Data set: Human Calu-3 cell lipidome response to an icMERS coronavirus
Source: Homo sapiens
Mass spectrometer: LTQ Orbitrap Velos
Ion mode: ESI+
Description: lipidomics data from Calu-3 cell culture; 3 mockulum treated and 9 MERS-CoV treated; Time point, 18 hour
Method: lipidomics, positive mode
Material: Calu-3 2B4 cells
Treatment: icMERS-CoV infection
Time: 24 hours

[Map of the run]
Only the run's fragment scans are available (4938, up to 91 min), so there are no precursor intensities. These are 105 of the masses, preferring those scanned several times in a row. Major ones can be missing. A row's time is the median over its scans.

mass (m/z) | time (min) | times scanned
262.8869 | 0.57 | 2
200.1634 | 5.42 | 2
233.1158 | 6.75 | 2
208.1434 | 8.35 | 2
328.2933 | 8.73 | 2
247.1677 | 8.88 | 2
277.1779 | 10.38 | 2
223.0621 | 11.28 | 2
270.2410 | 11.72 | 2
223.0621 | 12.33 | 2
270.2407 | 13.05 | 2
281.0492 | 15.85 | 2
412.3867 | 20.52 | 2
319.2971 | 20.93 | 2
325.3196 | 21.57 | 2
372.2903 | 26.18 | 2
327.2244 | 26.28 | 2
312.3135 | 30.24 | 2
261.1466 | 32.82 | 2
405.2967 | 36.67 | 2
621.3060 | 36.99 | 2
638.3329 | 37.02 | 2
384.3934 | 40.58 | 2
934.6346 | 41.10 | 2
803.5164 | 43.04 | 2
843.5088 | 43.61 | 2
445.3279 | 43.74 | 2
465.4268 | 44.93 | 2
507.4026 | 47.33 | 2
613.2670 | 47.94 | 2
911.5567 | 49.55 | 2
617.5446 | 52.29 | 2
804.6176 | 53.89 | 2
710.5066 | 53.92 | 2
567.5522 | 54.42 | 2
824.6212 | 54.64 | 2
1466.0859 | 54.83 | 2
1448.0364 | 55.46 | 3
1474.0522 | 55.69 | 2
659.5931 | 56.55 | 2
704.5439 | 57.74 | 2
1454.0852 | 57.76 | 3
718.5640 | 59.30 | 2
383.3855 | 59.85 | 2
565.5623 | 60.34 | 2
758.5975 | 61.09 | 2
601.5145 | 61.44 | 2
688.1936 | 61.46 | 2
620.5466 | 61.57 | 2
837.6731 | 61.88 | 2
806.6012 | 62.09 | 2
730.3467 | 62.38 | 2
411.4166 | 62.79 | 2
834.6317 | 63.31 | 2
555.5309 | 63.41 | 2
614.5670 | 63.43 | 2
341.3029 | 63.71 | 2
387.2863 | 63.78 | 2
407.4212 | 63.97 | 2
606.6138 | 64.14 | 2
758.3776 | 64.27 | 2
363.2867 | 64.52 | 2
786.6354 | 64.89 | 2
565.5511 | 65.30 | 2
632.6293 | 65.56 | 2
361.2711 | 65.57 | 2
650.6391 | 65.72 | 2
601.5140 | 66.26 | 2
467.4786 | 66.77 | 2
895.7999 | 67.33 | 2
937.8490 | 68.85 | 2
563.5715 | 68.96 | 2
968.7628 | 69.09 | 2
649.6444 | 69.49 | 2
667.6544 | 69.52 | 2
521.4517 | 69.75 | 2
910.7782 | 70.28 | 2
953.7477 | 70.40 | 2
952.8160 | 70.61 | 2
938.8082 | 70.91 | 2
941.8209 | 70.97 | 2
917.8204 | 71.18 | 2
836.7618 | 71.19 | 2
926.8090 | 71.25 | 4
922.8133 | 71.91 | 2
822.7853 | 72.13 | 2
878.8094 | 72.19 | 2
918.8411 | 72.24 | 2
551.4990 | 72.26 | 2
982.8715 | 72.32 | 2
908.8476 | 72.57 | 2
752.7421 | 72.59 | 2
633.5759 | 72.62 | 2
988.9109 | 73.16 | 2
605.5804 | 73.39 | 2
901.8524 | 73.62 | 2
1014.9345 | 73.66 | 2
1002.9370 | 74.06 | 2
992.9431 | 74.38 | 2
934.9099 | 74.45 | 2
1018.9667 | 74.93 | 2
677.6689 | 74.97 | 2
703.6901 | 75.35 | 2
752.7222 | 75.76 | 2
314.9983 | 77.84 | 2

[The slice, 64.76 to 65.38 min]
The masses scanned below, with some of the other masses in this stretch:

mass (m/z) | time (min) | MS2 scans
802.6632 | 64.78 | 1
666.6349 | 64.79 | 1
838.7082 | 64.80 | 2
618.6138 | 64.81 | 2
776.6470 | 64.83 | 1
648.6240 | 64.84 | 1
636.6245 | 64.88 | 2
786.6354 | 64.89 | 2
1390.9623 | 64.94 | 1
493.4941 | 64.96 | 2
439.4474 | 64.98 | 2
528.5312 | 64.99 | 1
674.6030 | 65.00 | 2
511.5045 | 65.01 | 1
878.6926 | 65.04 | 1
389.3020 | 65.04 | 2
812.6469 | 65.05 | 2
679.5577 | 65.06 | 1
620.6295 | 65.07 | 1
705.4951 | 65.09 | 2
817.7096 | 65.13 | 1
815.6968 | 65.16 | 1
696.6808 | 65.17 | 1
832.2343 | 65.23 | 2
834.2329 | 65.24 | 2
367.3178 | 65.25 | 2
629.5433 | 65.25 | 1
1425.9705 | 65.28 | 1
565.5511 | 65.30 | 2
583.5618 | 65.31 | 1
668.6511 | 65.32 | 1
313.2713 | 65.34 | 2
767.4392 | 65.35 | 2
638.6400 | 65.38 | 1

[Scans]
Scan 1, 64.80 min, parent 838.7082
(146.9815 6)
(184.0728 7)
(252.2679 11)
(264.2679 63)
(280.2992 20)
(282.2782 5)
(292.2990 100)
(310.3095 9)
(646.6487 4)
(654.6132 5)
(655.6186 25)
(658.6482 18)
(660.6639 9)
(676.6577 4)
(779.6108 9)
Level 3: HexCer 44:2;O2 | C50H95NO8 | [M+H]+. Only the total of carbons and double bonds is known.
Peaks:
676.6577 C44H86NO3+
660.6639 C44H86NO2+
658.6482 C44H84NO2+
655.6186 C41H83O5+
310.3095 C20H40NO+
292.2990 C20H38N+
282.2782 C18H36NO+
280.2992 C19H38N+
264.2679 C18H34N+
252.2679 C17H34N+

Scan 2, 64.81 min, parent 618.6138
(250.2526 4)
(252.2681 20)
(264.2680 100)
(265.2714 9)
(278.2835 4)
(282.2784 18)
The fragments point to ceramide: Cer 18:1;O2/23:0, C41H81NO3, [M+H-H2O]+.
Peaks:
282.2784 C18H36NO+
264.2680 C18H34N+
252.2681 C17H34N+
250.2526 C17H32N+

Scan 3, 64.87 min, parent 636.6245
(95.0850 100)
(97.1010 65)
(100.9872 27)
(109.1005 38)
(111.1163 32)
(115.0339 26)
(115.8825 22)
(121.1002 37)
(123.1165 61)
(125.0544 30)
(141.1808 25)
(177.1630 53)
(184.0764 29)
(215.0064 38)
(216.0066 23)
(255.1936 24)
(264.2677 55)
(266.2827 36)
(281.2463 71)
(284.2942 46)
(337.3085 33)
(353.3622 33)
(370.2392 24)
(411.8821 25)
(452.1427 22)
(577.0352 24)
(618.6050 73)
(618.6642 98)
Best ion formula, uncertain: C41H82NO3+.
Peaks:
337.3085 C22H41O2+
284.2942 C18H38NO+
281.2463 C18H33O2+
266.2827 C18H36N+
264.2677 C18H34N+
255.1936 C15H27O3+
177.1630 C13H21+
123.1165 C9H15+
121.1002 C9H13+
111.1163 C8H15+
109.1005 C8H13+
97.1010 C7H13+
95.0850 C7H11+

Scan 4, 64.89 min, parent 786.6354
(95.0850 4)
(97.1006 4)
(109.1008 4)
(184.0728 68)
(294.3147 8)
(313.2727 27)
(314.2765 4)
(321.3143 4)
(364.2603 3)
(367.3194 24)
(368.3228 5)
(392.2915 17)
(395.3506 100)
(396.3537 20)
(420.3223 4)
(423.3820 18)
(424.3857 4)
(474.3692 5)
The ion is C45H89NO7P+.
Peaks:
474.3692 C26H53NO4P+
423.3820 C27H51O3+
395.3506 C25H47O3+
392.2915 C20H43NO4P+
367.3194 C23H43O3+
321.3143 C22H41O+
313.2727 C19H37O3+
294.3147 C20H40N+
184.0728 C5H15NO4P+
95.0850 C7H11+

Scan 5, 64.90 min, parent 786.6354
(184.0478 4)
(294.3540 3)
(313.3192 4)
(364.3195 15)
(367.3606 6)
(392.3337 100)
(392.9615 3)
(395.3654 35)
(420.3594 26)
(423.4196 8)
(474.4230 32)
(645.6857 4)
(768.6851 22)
The ion is C45H89NO7P+. A better scan would help confirm this.

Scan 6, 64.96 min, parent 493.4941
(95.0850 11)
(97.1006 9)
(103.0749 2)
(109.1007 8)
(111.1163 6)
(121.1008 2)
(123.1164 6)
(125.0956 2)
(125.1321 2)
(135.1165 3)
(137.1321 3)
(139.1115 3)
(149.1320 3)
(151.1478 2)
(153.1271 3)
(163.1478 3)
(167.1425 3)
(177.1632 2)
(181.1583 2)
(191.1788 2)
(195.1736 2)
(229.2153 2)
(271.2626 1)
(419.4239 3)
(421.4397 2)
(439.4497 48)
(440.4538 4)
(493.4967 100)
Best ion formula, uncertain: C33H65O2+. A better scan would help confirm this.
Peaks:
493.4967 C33H65O2+ (precursor)
439.4497 C29H59O2+ (C4H6 lost)
419.4239 C29H55O+ (C4H10O lost)
195.1736 C13H23O+
177.1632 C13H21+
167.1425 C11H19O+
163.1478 C12H19+
153.1271 C10H17O+
149.1320 C11H17+
139.1115 C9H15O+
137.1321 C10H17+
135.1165 C10H15+
125.1321 C9H17+
125.0956 C8H13O+
123.1164 C9H15+
121.1008 C9H13+
111.1163 C8H15+
109.1007 C8H13+
97.1006 C7H13+
95.0850 C7H11+

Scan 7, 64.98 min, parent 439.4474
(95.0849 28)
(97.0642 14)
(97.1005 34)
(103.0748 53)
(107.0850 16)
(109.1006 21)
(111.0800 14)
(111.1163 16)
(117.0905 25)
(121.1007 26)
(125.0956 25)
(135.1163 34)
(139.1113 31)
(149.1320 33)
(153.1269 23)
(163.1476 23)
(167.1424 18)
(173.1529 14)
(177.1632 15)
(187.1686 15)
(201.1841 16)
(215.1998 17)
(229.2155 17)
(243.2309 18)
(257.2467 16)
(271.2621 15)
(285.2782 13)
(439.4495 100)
The ion is C29H59O2+.
Peaks:
439.4495 C29H59O2+ (precursor)
285.2782 C18H37O2+
271.2621 C17H35O2+
257.2467 C16H33O2+
243.2309 C15H31O2+
229.2155 C14H29O2+
215.1998 C13H27O2+
201.1841 C12H25O2+
187.1686 C11H23O2+
177.1632 C13H21+
173.1529 C10H21O2+
167.1424 C11H19O+
163.1476 C12H19+
153.1269 C10H17O+
149.1320 C11H17+
139.1113 C9H15O+
135.1163 C10H15+
125.0956 C8H13O+
121.1007 C9H13+
117.0905 C6H13O2+
111.1163 C8H15+
111.0800 C7H11O+
109.1006 C8H13+
107.0850 C8H11+
103.0748 C5H11O2+
97.1005 C7H13+
97.0642 C6H9O+
95.0849 C7H11+

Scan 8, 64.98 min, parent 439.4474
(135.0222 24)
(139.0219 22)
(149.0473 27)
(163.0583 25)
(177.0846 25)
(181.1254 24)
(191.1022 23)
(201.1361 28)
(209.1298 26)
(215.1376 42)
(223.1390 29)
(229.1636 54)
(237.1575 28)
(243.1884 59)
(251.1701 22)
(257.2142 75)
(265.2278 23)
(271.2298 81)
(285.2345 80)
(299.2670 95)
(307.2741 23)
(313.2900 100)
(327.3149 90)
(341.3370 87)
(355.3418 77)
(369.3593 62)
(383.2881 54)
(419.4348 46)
Best ion formula, uncertain: C29H59O2+. A better scan would help confirm this. Much of the strong signal is not assigned to this ion.

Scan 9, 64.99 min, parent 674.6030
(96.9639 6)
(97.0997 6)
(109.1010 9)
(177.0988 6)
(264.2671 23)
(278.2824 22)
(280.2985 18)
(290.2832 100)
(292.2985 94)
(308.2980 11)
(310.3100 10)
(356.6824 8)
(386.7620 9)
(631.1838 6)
Best ion formula, uncertain: C43H80NO4+.
Peaks:
310.3100 C20H40NO+
292.2985 C20H38N+
290.2832 C20H36N+
280.2985 C19H38N+
278.2824 C19H36N+
264.2671 C18H34N+
109.1010 C8H13+

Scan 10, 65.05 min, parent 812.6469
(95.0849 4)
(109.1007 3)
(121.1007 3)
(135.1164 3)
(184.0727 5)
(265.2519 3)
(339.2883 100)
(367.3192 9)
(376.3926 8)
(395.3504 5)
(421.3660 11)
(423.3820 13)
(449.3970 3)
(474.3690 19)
C47H91NO7P+; most likely C47H90NO7P as [M+H]+. No structure assigned.
Peaks:
474.3690 C26H53NO4P+
423.3820 C27H51O3+
421.3660 C27H49O3+
395.3504 C25H47O3+
376.3926 C26H50N+
367.3192 C23H43O3+
339.2883 C21H39O3+
184.0727 C5H15NO4P+
95.0849 C7H11+

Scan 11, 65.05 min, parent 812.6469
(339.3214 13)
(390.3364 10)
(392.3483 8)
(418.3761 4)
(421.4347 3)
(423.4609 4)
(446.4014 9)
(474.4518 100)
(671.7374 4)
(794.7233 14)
C47H91NO7P+; most likely C47H90NO7P as [M+H]+. No structure assigned. A better scan would help confirm this.
Peaks:
474.4518 C28H60NO4+
390.3364 C25H44NO2+

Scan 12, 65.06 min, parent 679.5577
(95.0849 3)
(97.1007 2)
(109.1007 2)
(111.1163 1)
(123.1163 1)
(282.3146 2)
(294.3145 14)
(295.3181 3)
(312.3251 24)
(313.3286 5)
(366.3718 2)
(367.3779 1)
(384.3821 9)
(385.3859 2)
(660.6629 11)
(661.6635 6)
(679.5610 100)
Best ion formula, uncertain: C43H76NaO4+. Another ion of the same compound would help confirm this.

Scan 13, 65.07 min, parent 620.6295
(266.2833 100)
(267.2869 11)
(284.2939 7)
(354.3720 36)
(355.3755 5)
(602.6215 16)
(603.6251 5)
The ion is C41H82NO2+. Likely class: Sphingolipids.
Peaks:
602.6215 C41H80NO+ (H2O lost)
354.3720 C23H48NO+
284.2939 C18H38NO+
266.2833 C18H36N+
Structure candidates for C41H81NO2 [M+H]+, most likely first:
CCCCCCCCCCCCCC=CC(O)C(C)NC(=O)CCCCCCCCCCCCCCCCCCCCCC (in silico) 0.21
other 0.79

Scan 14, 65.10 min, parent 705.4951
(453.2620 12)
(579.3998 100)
Best ion formula, uncertain: C45H70O4P+. A better scan would help confirm this.

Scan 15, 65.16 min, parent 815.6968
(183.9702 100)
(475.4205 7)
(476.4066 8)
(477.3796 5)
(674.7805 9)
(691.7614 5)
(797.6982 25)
Best ion formula, uncertain: C47H96N2O6P+. A better scan would help confirm this. Much of the strong signal is not assigned to this ion.

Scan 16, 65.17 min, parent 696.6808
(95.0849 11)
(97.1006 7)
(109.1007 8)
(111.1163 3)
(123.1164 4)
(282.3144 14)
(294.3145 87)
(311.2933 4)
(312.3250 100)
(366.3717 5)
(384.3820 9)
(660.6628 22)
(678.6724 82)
C44H90NO4+; most likely C44H89NO4 as [M+H]+. No structure assigned.
Peaks:
678.6724 C44H88NO3+ (H2O lost)
660.6628 C44H86NO2+ (2 H2O lost)
384.3820 C24H50NO2+
366.3717 C24H48NO+
312.3250 C20H42NO+
294.3145 C20H40N+
282.3144 C19H40N+
123.1164 C9H15+
109.1007 C8H13+
97.1006 C7H13+
95.0849 C7H11+

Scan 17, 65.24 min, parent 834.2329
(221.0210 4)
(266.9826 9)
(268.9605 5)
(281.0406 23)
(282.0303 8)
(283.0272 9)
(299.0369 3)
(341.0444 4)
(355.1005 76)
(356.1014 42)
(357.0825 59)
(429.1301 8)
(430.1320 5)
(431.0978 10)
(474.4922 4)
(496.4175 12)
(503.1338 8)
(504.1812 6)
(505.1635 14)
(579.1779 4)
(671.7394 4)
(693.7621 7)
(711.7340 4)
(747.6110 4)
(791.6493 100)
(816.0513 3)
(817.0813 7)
Reads as siloxane background ion. A better scan would help confirm this.

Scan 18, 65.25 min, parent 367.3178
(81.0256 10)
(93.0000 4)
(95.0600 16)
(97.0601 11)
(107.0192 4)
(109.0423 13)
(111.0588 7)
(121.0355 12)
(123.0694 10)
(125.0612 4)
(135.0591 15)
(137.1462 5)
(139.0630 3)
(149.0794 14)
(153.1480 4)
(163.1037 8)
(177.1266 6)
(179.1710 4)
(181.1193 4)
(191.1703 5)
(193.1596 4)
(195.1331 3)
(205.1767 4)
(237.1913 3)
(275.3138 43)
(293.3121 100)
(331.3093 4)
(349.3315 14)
The ion is C23H43O3+. A better scan would help confirm this. Much of the strong signal is not assigned to this ion.

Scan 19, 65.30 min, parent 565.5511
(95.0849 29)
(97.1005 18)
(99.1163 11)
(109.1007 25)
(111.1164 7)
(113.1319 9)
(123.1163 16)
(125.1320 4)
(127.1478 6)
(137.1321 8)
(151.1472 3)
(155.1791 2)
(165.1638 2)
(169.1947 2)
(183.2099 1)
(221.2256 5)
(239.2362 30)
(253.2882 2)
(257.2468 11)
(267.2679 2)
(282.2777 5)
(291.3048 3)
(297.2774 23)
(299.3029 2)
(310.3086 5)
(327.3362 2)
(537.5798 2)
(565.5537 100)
Best ion formula, uncertain: C37H73O3+. Another ion of the same compound would help confirm this.
Peaks:
565.5537 C37H73O3+ (precursor)
297.2774 C19H37O2+
291.3048 C21H39+
267.2679 C18H35O+
257.2468 C16H33O2+
253.2882 C18H37+
239.2362 C16H31O+
221.2256 C16H29+
183.2099 C13H27+
169.1947 C12H25+
165.1638 C12H21+
155.1791 C11H23+
151.1472 C11H19+
137.1321 C10H17+
127.1478 C9H19+
125.1320 C9H17+
123.1163 C9H15+
113.1319 C8H17+
111.1164 C8H15+
109.1007 C8H13+
99.1163 C7H15+
97.1005 C7H13+
95.0849 C7H11+

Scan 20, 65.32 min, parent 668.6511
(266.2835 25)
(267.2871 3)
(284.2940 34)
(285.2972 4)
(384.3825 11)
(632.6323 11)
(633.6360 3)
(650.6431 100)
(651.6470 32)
C42H86NO4+; most likely C42H85NO4 as [M+H]+. No structure assigned.
Peaks:
650.6431 C42H84NO3+ (H2O lost)
632.6323 C42H82NO2+ (2 H2O lost)
384.3825 C24H50NO2+
284.2940 C18H38NO+
266.2835 C18H36N+

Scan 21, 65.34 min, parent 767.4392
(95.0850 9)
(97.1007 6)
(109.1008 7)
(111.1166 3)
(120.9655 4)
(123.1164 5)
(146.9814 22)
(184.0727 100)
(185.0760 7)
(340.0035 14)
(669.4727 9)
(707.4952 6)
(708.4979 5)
Low-mass fragments fit 109.1008 C8H13+, 97.1007 C7H13+, 95.0850 C7H11+.

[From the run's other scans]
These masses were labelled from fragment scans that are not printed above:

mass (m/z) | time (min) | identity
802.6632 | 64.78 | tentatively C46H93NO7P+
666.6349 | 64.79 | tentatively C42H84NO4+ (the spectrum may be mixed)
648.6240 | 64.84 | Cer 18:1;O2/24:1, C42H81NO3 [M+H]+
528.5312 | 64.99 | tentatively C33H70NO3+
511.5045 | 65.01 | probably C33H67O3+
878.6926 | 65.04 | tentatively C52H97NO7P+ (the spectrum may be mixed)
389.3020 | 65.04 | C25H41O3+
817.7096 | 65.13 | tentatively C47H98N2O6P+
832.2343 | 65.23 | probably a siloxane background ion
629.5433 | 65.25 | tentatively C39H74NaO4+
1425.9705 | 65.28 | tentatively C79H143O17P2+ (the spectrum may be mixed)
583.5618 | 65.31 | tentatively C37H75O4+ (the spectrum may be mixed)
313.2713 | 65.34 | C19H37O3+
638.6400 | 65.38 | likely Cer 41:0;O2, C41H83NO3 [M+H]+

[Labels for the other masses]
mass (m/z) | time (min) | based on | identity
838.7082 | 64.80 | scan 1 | HexCer 44:2;O2, C50H95NO8 [M+H]+
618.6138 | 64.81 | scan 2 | Cer 18:1;O2/23:0, C41H81NO3 [M+H-H2O]+
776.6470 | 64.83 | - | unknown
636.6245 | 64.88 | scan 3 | tentatively C41H82NO3+
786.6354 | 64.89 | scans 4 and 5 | C45H89NO7P+
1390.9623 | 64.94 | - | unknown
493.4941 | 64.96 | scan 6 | tentatively C33H65O2+
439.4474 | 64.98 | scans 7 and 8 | C29H59O2+
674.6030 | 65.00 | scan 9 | tentatively C43H80NO4+
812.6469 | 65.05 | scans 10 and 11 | probably C47H90NO7P [M+H]+
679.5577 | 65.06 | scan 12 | tentatively C43H76NaO4+
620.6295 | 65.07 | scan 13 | C41H82NO2+
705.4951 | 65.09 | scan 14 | tentatively C45H70O4P+
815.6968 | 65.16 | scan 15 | tentatively C47H96N2O6P+ (the spectrum may be mixed)
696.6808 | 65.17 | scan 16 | probably C44H89NO4 [M+H]+
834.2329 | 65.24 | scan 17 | probably a siloxane background ion
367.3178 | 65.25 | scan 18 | probably C23H43O3+ (the spectrum may be mixed)
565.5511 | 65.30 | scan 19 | tentatively C37H73O3+
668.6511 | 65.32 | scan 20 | probably C42H85NO4 [M+H]+
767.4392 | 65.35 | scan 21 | unknown